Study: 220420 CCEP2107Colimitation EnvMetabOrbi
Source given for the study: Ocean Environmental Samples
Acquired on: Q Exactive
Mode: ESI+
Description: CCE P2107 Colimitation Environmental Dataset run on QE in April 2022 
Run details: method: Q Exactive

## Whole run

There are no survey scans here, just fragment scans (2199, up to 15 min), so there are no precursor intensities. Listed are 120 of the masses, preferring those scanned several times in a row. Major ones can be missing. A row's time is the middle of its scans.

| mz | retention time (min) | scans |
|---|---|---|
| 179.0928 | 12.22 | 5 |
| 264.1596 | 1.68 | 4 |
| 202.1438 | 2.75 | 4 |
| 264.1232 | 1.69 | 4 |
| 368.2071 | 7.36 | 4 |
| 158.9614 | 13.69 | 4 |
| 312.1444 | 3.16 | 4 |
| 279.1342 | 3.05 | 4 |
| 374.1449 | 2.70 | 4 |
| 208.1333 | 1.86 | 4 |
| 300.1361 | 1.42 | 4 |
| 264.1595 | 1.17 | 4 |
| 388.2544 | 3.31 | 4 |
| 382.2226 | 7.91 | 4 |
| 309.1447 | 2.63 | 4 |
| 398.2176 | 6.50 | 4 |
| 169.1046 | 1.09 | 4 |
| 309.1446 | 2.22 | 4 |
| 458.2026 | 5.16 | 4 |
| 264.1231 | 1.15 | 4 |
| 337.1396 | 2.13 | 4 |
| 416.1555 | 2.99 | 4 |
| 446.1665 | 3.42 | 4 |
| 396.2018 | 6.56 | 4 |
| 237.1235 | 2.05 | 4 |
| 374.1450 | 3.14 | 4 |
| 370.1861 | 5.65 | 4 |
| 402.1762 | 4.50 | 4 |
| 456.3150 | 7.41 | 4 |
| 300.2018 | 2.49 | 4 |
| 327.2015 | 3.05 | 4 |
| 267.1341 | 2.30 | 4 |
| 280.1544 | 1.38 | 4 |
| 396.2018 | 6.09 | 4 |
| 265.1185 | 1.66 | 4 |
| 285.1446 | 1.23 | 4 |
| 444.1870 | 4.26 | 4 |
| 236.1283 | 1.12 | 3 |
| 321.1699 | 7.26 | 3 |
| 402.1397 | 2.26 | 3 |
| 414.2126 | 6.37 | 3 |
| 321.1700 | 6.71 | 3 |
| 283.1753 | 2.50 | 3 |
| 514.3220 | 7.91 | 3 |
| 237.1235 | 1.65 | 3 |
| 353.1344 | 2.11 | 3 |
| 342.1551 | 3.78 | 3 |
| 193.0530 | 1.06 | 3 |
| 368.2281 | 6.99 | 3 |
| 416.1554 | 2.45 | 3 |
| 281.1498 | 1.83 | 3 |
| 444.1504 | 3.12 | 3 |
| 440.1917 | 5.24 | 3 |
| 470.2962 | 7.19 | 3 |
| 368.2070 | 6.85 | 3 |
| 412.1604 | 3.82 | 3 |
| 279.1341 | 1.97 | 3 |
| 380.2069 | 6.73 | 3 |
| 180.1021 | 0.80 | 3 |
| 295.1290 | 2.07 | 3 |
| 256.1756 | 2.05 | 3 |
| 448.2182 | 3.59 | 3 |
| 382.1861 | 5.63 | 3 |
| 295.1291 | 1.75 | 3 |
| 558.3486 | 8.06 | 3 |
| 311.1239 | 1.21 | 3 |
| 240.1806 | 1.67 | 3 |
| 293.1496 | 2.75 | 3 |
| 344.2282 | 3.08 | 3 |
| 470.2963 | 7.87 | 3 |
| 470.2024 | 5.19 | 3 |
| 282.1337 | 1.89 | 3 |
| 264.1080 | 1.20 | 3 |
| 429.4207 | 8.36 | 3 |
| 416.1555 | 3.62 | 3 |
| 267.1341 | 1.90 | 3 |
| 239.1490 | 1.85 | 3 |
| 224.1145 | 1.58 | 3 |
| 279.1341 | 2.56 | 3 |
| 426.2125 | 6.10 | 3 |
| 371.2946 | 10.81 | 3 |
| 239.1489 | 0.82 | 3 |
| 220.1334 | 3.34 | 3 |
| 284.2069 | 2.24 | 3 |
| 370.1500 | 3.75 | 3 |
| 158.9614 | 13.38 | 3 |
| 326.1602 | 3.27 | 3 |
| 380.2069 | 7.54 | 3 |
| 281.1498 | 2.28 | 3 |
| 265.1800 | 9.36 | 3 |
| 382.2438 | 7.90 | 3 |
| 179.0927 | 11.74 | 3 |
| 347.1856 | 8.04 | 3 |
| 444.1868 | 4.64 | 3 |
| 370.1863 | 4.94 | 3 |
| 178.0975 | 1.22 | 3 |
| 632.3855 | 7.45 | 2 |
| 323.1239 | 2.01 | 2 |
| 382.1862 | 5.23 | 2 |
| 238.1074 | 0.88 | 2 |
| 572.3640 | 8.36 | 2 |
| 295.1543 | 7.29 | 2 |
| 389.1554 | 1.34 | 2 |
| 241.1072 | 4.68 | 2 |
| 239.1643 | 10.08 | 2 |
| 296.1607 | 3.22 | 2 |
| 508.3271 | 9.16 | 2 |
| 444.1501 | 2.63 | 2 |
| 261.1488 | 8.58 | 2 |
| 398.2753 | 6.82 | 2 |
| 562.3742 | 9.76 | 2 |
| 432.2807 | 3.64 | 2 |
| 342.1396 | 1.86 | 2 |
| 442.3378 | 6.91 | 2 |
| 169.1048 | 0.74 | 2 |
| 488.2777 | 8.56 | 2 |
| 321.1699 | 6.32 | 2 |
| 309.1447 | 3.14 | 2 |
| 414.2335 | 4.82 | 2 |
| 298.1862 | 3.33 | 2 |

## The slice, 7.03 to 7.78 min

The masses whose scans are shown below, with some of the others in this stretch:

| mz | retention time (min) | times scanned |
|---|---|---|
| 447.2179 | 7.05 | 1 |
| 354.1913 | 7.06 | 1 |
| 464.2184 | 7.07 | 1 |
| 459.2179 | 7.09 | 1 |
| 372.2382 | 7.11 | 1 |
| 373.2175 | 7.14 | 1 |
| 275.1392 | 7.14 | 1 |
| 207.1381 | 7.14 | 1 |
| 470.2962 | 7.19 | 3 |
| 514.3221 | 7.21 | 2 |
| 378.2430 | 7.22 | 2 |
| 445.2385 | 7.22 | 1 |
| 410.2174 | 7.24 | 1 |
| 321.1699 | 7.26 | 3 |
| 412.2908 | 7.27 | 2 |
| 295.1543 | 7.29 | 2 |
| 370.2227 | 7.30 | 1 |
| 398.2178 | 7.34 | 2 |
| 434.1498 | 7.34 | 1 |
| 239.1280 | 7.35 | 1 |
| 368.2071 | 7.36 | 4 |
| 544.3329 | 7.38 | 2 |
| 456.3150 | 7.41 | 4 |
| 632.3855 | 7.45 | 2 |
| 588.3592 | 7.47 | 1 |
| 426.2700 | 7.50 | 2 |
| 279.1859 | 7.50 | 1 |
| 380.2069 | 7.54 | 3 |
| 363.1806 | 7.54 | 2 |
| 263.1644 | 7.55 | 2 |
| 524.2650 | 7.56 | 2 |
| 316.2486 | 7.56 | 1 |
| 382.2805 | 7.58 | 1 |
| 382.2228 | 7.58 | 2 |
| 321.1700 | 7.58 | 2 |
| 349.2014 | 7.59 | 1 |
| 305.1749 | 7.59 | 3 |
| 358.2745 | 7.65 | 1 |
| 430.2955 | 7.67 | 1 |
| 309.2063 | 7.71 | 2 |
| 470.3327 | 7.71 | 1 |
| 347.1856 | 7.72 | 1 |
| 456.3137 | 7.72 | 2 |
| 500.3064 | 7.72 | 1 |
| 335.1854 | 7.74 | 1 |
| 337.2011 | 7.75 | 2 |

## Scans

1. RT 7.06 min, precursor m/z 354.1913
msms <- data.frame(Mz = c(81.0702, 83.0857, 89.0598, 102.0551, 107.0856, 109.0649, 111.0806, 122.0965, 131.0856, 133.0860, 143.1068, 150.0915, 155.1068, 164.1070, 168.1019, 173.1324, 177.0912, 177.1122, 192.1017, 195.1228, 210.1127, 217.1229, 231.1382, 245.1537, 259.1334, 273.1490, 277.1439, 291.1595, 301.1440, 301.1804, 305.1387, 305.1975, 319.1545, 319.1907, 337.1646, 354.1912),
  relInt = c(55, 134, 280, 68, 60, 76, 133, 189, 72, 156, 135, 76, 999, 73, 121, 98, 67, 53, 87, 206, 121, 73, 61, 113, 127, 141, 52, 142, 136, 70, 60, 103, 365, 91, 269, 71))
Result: Ion formula C18H28NO6+; adduct and structure open. (p = 1.00).
Peak formulas, by exact mass: 81.0702 C6H9+ | 83.0857 C6H11+ | 89.0598 C4H9O2+ | 107.0856 C8H11+ | 109.0649 C7H9O+ | 111.0806 C7H11O+ | 131.0856 C10H11+ | 133.0860 C6H13O3+ | 143.1068 C8H15O2+ | 150.0915 C9H12NO+ | 155.1068 C9H15O2+ | 164.1070 C10H14NO+ | 168.1019 C9H14NO2+ | 173.1324 C13H17+ | 177.0912 C11H13O2+ | 177.1122 C8H17O4+ | 192.1017 C11H14NO2+ | 195.1228 C8H19O5+ | 210.1127 C11H16NO3+ | 217.1229 C14H17O2+ | 231.1382 C15H19O2+ | 245.1537 C16H21O2+ | 259.1334 C16H19O3+ | 273.1490 C17H21O3+ | 277.1439 C16H21O4+ | 291.1595 C17H23O4+ | 301.1440 C18H21O4+ | 305.1387 C17H21O5+ | 319.1545 C18H23O5+ | 337.1646 C18H25O6+ | 354.1912 C18H28NO6+ (precursor)

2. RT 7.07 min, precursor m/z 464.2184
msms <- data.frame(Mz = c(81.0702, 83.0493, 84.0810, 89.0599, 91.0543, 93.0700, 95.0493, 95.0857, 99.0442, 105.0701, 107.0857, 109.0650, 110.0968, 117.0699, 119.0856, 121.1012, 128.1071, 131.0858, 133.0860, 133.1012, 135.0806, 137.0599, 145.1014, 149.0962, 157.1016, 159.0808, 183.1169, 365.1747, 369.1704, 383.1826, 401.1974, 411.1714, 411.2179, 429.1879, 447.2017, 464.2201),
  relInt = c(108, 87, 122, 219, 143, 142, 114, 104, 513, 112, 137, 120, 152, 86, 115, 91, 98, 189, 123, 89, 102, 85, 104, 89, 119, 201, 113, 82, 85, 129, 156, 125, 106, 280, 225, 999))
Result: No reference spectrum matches. Formula: undetermined. Fragments with one fitting formula: 157.1016 C12H13+, 149.0962 C10H13O+, 145.1014 C11H13+, 137.0599 C8H9O2+, 135.0806 C9H11O+, 133.1012 C10H13+, 133.0860 C6H13O3+, 131.0858 C10H11+, 128.1071 C7H14NO+, 121.1012 C9H13+, 119.0856 C9H11+, 117.0699 C9H9+, 110.0968 C7H12N+, 109.0650 C7H9O+, 107.0857 C8H11+, 105.0701 C8H9+, 99.0442 C5H7O2+, 95.0857 C7H11+, 95.0493 C6H7O+, 93.0700 C7H9+, 91.0543 C7H7+, 89.0599 C4H9O2+, 84.0810 C5H10N+, 83.0493 C5H7O+, 81.0702 C6H9+. Commonly read as 133.0860 (polyethylene glycol unit), 91.0543 (benzyl or tropylium), 89.0599 (polyethylene glycol unit), though other structures fit.

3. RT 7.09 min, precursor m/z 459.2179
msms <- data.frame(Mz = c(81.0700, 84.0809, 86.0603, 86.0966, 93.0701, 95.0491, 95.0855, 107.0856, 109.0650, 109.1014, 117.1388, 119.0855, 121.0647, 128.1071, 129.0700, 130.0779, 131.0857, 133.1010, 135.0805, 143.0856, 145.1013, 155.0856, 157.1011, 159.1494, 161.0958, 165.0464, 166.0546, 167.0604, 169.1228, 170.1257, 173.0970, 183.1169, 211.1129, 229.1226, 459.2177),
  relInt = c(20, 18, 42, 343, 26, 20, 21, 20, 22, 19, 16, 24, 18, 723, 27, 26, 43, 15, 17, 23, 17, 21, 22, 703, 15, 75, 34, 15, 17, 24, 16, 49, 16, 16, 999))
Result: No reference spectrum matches. Formula: undetermined. Fragments with one fitting formula: 159.1494 C8H19N2O+, 131.0857 C10H11+, 128.1071 C7H14NO+, 86.0966 C5H12N+, 86.0603 C4H8NO+. Commonly read as 86.0966 (leucine or isoleucine immonium), though other structures fit.

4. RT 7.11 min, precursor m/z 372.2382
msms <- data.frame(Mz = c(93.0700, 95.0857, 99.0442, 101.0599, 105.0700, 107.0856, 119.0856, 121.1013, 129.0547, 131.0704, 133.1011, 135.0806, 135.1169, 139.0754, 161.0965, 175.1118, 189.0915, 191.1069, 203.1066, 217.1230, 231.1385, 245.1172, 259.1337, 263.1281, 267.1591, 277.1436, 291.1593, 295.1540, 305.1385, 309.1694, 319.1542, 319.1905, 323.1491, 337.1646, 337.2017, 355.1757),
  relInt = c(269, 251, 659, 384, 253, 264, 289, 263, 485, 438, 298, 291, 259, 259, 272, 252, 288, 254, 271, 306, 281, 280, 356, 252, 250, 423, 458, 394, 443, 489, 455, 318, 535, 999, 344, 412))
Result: Best ion formula, uncertain: C19H34NO6+. (p = 0.57).
Peak formulas, by exact mass: 93.0700 C7H9+ | 95.0857 C7H11+ | 99.0442 C5H7O2+ | 101.0599 C5H9O2+ | 105.0700 C8H9+ | 107.0856 C8H11+ | 119.0856 C9H11+ | 121.1013 C9H13+ | 129.0547 C6H9O3+ | 131.0704 C6H11O3+ | 133.1011 C10H13+ | 135.0806 C9H11O+ | 135.1169 C10H15+ | 139.0754 C8H11O2+ | 161.0965 C11H13O+ | 175.1118 C12H15O+ | 189.0915 C12H13O2+ | 191.1069 C12H15O2+ | 203.1066 C13H15O2+ | 259.1337 C16H19O3+ | 267.1591 C15H23O4+ | 277.1436 C16H21O4+ | 291.1593 C17H23O4+ | 295.1540 C16H23O5+ | 309.1694 C17H25O5+ | 319.1905 C19H27O4+ | 337.2017 C19H29O5+

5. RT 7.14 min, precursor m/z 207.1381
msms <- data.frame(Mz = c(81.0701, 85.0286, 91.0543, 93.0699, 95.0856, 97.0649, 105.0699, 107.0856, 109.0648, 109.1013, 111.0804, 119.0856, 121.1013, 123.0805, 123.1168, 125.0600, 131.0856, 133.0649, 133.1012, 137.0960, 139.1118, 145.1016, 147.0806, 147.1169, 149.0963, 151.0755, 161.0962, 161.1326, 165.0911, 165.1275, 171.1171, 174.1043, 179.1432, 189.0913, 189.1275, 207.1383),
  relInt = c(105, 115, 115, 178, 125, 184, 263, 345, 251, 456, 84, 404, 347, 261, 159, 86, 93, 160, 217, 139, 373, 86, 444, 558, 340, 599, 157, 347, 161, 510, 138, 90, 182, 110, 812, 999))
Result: Ion formula C13H19O2+; adduct and structure open. (p = 1.00).
Peak formulas, by exact mass: 81.0701 C6H9+ | 85.0286 C4H5O2+ | 91.0543 C7H7+ | 93.0699 C7H9+ | 95.0856 C7H11+ | 97.0649 C6H9O+ | 105.0699 C8H9+ | 107.0856 C8H11+ | 109.0648 C7H9O+ | 109.1013 C8H13+ | 111.0804 C7H11O+ | 119.0856 C9H11+ | 121.1013 C9H13+ | 123.0805 C8H11O+ | 123.1168 C9H15+ | 125.0600 C7H9O2+ | 131.0856 C10H11+ | 133.0649 C9H9O+ | 133.1012 C10H13+ | 137.0960 C9H13O+ | 139.1118 C9H15O+ | 145.1016 C11H13+ | 147.0806 C10H11O+ | 147.1169 C11H15+ | 149.0963 C10H13O+ | 151.0755 C9H11O2+ | 161.0962 C11H13O+ | 161.1326 C12H17+ | 165.0911 C10H13O2+ | 165.1275 C11H17O+ | 171.1171 C13H15+ | 174.1043 C12H14O+• | 179.1432 C12H19O+ | 189.1275 C13H17O+ | 207.1383 C13H19O2+ (precursor)

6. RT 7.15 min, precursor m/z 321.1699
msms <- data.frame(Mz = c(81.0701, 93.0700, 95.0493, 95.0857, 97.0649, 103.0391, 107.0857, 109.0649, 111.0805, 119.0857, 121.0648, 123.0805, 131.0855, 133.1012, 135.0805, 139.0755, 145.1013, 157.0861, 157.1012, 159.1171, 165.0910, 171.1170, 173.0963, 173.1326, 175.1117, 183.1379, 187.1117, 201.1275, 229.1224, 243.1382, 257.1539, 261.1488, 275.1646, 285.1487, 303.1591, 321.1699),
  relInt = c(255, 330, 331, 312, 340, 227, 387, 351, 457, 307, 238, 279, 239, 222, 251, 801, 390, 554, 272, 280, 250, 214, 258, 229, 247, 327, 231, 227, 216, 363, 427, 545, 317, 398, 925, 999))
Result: Ion formula C18H25O5+; adduct and structure open. (p = 1.00).
Peak formulas, by exact mass: 81.0701 C6H9+ | 93.0700 C7H9+ | 95.0493 C6H7O+ | 95.0857 C7H11+ | 97.0649 C6H9O+ | 103.0391 C4H7O3+ | 107.0857 C8H11+ | 109.0649 C7H9O+ | 111.0805 C7H11O+ | 119.0857 C9H11+ | 121.0648 C8H9O+ | 123.0805 C8H11O+ | 131.0855 C10H11+ | 133.1012 C10H13+ | 135.0805 C9H11O+ | 139.0755 C8H11O2+ | 145.1013 C11H13+ | 157.0861 C8H13O3+ | 157.1012 C12H13+ | 159.1171 C12H15+ | 165.0910 C10H13O2+ | 171.1170 C13H15+ | 173.0963 C12H13O+ | 173.1326 C13H17+ | 175.1117 C12H15O+ | 183.1379 C11H19O2+ | 187.1117 C13H15O+ | 201.1275 C14H17O+ | 229.1224 C15H17O2+ | 243.1382 C16H19O2+ | 257.1539 C17H21O2+ | 261.1488 C16H21O3+ | 275.1646 C17H23O3+ | 285.1487 C18H21O3+ | 303.1591 C18H23O4+ | 321.1699 C18H25O5+ (precursor)

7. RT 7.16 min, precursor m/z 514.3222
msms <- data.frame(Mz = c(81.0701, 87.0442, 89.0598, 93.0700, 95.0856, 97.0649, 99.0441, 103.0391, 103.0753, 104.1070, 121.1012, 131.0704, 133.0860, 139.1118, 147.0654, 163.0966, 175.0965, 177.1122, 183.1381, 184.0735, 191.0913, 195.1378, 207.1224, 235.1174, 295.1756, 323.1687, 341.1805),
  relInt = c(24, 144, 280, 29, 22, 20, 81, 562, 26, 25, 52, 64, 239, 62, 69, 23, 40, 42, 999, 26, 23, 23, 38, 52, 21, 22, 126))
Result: C23H48NO11+; most likely C23H44O11 as [M+NH4]+. No structure assigned. (p = 0.95).
Peak formulas, by exact mass: 87.0442 C4H7O2+ | 89.0598 C4H9O2+ | 99.0441 C5H7O2+ | 103.0391 C4H7O3+ | 121.1012 C9H13+ | 131.0704 C6H11O3+ | 133.0860 C6H13O3+ | 139.1118 C9H15O+ | 147.0654 C6H11O4+ | 177.1122 C8H17O4+ | 183.1381 C11H19O2+ | 235.1174 C10H19O6+ | 341.1805 C14H29O9+

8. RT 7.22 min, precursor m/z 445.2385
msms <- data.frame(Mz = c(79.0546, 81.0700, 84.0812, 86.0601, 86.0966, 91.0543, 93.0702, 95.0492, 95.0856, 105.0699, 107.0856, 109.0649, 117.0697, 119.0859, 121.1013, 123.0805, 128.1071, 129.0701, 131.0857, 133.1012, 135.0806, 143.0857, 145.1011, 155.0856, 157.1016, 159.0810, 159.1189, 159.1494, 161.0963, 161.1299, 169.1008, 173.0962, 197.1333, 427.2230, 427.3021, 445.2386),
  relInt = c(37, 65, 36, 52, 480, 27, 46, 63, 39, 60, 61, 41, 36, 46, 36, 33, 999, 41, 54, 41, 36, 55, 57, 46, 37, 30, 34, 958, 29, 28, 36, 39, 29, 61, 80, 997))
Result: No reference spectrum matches. Formula: undetermined. Fragments with one fitting formula: 159.1494 C8H19N2O+, 145.1011 C11H13+, 143.0857 C11H11+, 131.0857 C10H11+, 128.1071 C7H14NO+, 107.0856 C8H11+, 105.0699 C8H9+, 95.0492 C6H7O+, 86.0966 C5H12N+, 86.0601 C4H8NO+, 81.0700 C6H9+. Commonly read as 86.0966 (leucine or isoleucine immonium), though other structures fit.

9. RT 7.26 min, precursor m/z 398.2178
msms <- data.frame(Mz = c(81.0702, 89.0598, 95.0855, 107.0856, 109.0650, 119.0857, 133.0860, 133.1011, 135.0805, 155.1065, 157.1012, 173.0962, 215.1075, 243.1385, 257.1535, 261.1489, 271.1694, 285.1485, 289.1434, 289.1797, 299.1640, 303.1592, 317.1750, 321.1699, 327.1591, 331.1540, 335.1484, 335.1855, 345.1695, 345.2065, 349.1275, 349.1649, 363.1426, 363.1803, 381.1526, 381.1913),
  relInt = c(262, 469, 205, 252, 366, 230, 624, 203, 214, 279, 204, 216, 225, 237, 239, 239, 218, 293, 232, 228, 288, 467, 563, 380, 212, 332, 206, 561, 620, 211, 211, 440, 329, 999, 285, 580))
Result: C20H32NO7+; most likely C20H28O7 as [M+NH4]+. No structure assigned. (p = 0.93).
Peak formulas, by exact mass: 81.0702 C6H9+ | 89.0598 C4H9O2+ | 95.0855 C7H11+ | 107.0856 C8H11+ | 109.0650 C7H9O+ | 119.0857 C9H11+ | 133.0860 C6H13O3+ | 133.1011 C10H13+ | 135.0805 C9H11O+ | 155.1065 C9H15O2+ | 157.1012 C12H13+ | 173.0962 C12H13O+ | 215.1075 C14H15O2+ | 257.1535 C17H21O2+ | 261.1489 C16H21O3+ | 271.1694 C18H23O2+ | 285.1485 C18H21O3+ | 289.1434 C17H21O4+ | 289.1797 C18H25O3+ | 299.1640 C19H23O3+ | 303.1592 C18H23O4+ | 317.1750 C19H25O4+ | 321.1699 C18H25O5+ | 327.1591 C20H23O4+ | 331.1540 C19H23O5+ | 335.1484 C18H23O6+ | 335.1855 C19H27O5+ | 345.1695 C20H25O5+ | 349.1649 C19H25O6+ | 363.1803 C20H27O6+ | 381.1913 C20H29O7+

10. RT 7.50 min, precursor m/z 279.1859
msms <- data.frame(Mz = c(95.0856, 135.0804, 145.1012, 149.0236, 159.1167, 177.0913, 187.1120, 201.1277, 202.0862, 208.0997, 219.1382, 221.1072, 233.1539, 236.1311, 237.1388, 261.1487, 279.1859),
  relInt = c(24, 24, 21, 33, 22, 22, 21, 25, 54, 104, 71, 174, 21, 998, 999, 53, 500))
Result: C19H23N2+; most likely C19H22N2 as [M+H]+. No structure assigned. (p = 0.88).
Peak formulas, by exact mass: 208.0997 C14H12N2+• | 221.1072 C15H13N2+ | 236.1311 C16H16N2+• | 237.1388 C16H17N2+ | 279.1859 C19H23N2+ (precursor)
Structure candidates for C19H22N2 [M+H]+, most likely first: CCN(c1ccc(-c2cc3ccccc3[nH]2)cc1)C(C)C (in silico) 0.10 | something else 0.90

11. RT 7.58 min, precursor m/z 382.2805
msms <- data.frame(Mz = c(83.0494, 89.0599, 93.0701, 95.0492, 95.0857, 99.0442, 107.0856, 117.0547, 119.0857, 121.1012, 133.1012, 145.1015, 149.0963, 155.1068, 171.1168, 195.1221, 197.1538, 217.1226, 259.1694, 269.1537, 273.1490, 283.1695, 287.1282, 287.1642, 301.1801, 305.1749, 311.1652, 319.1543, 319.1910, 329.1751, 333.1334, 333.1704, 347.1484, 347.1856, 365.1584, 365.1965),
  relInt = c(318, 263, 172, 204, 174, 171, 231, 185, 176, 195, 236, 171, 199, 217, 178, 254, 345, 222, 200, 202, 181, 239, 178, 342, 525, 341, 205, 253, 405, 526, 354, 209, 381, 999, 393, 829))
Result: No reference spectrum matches. Formula: undetermined. Fragments with one fitting formula: 171.1168 C13H15+, 155.1068 C9H15O2+, 149.0963 C10H13O+, 145.1015 C11H13+, 133.1012 C10H13+, 121.1012 C9H13+, 119.0857 C9H11+, 117.0547 C5H9O3+, 107.0856 C8H11+, 99.0442 C5H7O2+, 95.0857 C7H11+, 95.0492 C6H7O+, 93.0701 C7H9+, 89.0599 C4H9O2+, 83.0494 C5H7O+. Commonly read as 89.0599 (polyethylene glycol unit), though other structures fit.

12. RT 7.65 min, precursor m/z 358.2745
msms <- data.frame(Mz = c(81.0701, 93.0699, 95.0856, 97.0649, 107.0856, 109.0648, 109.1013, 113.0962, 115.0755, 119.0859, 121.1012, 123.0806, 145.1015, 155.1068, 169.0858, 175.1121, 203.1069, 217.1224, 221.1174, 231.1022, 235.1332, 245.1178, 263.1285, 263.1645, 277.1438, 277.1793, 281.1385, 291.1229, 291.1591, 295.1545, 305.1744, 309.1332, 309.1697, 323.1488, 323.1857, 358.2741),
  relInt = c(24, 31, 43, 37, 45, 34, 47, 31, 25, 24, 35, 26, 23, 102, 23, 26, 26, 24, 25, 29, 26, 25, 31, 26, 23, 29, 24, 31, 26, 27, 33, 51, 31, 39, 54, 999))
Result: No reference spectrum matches. Formula: undetermined. Fragments with one fitting formula: 155.1068 C9H15O2+, 145.1015 C11H13+, 123.0806 C8H11O+, 121.1012 C9H13+, 119.0859 C9H11+, 115.0755 C6H11O2+, 113.0962 C7H13O+, 109.1013 C8H13+, 109.0648 C7H9O+, 107.0856 C8H11+, 97.0649 C6H9O+, 95.0856 C7H11+, 93.0699 C7H9+, 81.0701 C6H9+.

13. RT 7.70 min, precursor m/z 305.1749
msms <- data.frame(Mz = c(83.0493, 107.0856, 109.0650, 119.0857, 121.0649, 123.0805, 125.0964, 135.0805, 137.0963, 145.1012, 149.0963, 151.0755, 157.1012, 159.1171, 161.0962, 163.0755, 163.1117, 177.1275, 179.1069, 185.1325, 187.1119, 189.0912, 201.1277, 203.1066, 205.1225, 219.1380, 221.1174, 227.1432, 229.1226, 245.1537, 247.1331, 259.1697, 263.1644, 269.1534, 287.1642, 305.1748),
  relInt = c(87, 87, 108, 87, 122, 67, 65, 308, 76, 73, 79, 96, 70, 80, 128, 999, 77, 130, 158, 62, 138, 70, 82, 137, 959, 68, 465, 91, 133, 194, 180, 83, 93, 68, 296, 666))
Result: Ion formula C18H25O4+; adduct and structure open. (p = 1.00).
Peak formulas, by exact mass: 83.0493 C5H7O+ | 107.0856 C8H11+ | 109.0650 C7H9O+ | 119.0857 C9H11+ | 121.0649 C8H9O+ | 123.0805 C8H11O+ | 125.0964 C8H13O+ | 135.0805 C9H11O+ | 137.0963 C9H13O+ | 145.1012 C11H13+ | 149.0963 C10H13O+ | 151.0755 C9H11O2+ | 157.1012 C12H13+ | 159.1171 C12H15+ | 161.0962 C11H13O+ | 163.0755 C10H11O2+ | 163.1117 C11H15O+ | 177.1275 C12H17O+ | 179.1069 C11H15O2+ | 185.1325 C14H17+ | 187.1119 C13H15O+ | 189.0912 C12H13O2+ | 201.1277 C14H17O+ | 203.1066 C13H15O2+ | 205.1225 C13H17O2+ | 219.1380 C14H19O2+ | 221.1174 C13H17O3+ | 227.1432 C16H19O+ | 229.1226 C15H17O2+ | 245.1537 C16H21O2+ | 247.1331 C15H19O3+ | 259.1697 C17H23O2+ | 263.1644 C16H23O3+ | 269.1534 C18H21O2+ | 287.1642 C18H23O3+ | 305.1748 C18H25O4+ (precursor)

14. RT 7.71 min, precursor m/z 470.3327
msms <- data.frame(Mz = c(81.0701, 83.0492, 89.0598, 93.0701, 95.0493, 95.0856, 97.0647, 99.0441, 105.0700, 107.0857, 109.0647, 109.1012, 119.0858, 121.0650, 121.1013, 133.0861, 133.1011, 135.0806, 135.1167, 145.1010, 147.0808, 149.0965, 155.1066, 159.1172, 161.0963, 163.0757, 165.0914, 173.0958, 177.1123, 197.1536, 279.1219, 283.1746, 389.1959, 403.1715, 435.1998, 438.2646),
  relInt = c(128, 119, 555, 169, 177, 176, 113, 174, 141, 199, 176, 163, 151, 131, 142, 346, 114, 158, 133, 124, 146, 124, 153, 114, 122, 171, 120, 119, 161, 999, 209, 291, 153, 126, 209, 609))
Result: Best ion formula, uncertain: C22H48NO9+. The call may need more than this one scan. (p = 0.61).
Peak formulas, by exact mass: 81.0701 C6H9+ | 83.0492 C5H7O+ | 89.0598 C4H9O2+ | 93.0701 C7H9+ | 95.0493 C6H7O+ | 95.0856 C7H11+ | 97.0647 C6H9O+ | 99.0441 C5H7O2+ | 105.0700 C8H9+ | 107.0857 C8H11+ | 109.0647 C7H9O+ | 109.1012 C8H13+ | 119.0858 C9H11+ | 121.0650 C8H9O+ | 121.1013 C9H13+ | 133.0861 C6H13O3+ | 133.1011 C10H13+ | 135.0806 C9H11O+ | 135.1167 C10H15+ | 145.1010 C11H13+ | 147.0808 C10H11O+ | 149.0965 C10H13O+ | 155.1066 C9H15O2+ | 159.1172 C12H15+ | 161.0963 C11H13O+ | 163.0757 C10H11O2+ | 165.0914 C10H13O2+ | 173.0958 C12H13O+ | 177.1123 C8H17O4+ | 197.1536 C12H21O2+ | 283.1746 C12H27O7+

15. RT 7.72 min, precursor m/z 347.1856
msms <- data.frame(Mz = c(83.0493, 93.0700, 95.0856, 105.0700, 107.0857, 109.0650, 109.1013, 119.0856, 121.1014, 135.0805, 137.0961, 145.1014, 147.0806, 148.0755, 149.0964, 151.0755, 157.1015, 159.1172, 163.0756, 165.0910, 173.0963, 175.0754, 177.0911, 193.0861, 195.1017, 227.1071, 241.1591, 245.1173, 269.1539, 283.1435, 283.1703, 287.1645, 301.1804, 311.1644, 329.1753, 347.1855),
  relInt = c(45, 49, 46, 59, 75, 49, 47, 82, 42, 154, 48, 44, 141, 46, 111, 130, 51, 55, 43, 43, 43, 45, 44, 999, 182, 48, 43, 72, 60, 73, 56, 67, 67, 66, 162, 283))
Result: Ion formula C20H27O5+; adduct and structure open. (p = 1.00).
Peak formulas, by exact mass: 83.0493 C5H7O+ | 93.0700 C7H9+ | 95.0856 C7H11+ | 105.0700 C8H9+ | 107.0857 C8H11+ | 109.0650 C7H9O+ | 109.1013 C8H13+ | 119.0856 C9H11+ | 121.1014 C9H13+ | 135.0805 C9H11O+ | 137.0961 C9H13O+ | 145.1014 C11H13+ | 147.0806 C10H11O+ | 149.0964 C10H13O+ | 151.0755 C9H11O2+ | 157.1015 C12H13+ | 159.1172 C12H15+ | 163.0756 C10H11O2+ | 165.0910 C10H13O2+ | 173.0963 C12H13O+ | 175.0754 C11H11O2+ | 177.0911 C11H13O2+ | 193.0861 C11H13O3+ | 195.1017 C11H15O3+ | 227.1071 C15H15O2+ | 241.1591 C17H21O+ | 245.1173 C15H17O3+ | 269.1539 C18H21O2+ | 283.1703 C19H23O2+ | 287.1645 C18H23O3+ | 301.1804 C19H25O3+ | 311.1644 C20H23O3+ | 329.1753 C20H25O4+ | 347.1855 C20H27O5+ (precursor)

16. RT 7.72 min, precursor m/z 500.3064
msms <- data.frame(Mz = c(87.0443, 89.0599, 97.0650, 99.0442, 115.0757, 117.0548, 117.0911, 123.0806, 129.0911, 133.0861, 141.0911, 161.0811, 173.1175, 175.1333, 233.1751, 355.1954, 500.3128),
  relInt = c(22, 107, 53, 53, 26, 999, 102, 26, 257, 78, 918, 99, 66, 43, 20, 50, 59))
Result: C22H46NO11+; most likely C22H42O11 as [M+NH4]+. No structure assigned. (p = 0.97). Class: Carboxylic acids and derivatives.
Peak formulas, by exact mass: 89.0599 C4H9O2+ | 97.0650 C6H9O+ | 99.0442 C5H7O2+ | 117.0548 C5H9O3+ | 117.0911 C6H13O2+ | 129.0911 C7H13O2+ | 133.0861 C6H13O3+ | 141.0911 C8H13O2+ | 161.0811 C7H13O4+ | 173.1175 C9H17O3+ | 175.1333 C9H19O3+ | 500.3128 C22H46NO11+ (precursor)

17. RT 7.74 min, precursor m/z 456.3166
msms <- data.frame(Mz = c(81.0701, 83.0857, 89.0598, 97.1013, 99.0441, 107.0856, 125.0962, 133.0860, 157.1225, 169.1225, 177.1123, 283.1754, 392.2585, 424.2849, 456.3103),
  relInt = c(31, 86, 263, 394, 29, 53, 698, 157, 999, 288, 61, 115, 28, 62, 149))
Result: C21H46NO9+; most likely C21H42O9 as [M+NH4]+. No structure assigned. (p = 0.99). Class: Fatty Acyls.
Peak formulas, by exact mass: 83.0857 C6H11+ | 89.0598 C4H9O2+ | 97.1013 C7H13+ | 107.0856 C8H11+ | 125.0962 C8H13O+ | 133.0860 C6H13O3+ | 157.1225 C9H17O2+ | 169.1225 C10H17O2+ | 177.1123 C8H17O4+ | 283.1754 C12H27O7+

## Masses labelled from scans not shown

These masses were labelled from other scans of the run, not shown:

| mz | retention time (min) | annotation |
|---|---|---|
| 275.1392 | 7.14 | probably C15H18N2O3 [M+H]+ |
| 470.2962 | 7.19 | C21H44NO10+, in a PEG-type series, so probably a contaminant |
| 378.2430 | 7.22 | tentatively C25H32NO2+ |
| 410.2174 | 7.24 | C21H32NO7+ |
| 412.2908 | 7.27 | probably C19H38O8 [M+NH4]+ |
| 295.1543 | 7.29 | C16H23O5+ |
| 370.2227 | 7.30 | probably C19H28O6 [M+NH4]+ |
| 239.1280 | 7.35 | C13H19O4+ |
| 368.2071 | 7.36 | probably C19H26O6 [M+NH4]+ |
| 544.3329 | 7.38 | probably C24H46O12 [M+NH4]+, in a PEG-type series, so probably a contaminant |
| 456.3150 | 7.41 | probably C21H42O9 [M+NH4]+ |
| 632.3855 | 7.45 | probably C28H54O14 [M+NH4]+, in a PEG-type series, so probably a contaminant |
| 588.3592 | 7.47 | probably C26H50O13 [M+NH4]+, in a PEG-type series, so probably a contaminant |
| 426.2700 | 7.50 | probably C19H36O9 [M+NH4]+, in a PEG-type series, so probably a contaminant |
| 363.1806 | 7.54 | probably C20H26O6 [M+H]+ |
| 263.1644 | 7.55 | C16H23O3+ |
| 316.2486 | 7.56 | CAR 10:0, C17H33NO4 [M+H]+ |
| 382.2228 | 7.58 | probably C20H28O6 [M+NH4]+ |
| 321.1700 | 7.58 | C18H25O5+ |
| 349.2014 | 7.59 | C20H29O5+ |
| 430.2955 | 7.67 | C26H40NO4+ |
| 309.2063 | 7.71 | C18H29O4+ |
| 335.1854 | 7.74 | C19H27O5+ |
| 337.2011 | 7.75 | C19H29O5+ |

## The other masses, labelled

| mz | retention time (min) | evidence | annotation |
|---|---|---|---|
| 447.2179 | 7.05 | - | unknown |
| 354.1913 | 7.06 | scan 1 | C18H28NO6+ |
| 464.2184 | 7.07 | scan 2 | unknown |
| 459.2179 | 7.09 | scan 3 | unknown |
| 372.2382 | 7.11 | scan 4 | tentatively C19H34NO6+ |
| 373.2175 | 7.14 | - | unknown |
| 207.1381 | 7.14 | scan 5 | C13H19O2+ |
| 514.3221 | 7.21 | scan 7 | probably C23H44O11 [M+NH4]+, in a PEG-type series, so probably a contaminant |
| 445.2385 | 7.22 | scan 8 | unknown |
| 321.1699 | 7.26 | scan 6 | C18H25O5+ |
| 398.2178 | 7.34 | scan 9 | probably C20H28O7 [M+NH4]+ |
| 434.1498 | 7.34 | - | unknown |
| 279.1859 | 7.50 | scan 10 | probably C19H22N2 [M+H]+ |
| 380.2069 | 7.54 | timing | probably [M+NH4]+ of the molecule that gives 363.1806 (C20H26O6) |
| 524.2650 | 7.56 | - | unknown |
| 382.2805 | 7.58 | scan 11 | unknown |
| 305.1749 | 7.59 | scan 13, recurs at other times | C18H25O4+ (perhaps background, or a peak's tail) |
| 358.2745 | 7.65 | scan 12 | unknown |
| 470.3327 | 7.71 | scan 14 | tentatively C22H48NO9+ |
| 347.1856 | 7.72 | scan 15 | C20H27O5+ |
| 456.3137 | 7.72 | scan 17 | probably C21H42O9 [M+NH4]+ |
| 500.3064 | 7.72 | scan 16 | probably C22H42O11 [M+NH4]+, in a PEG-type series, so probably a contaminant |

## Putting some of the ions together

- At 7.54 min, 2 masses probably come from one molecule, C20H26O6: 363.1806 [M+H]+ and 380.2069 [M+NH4]+.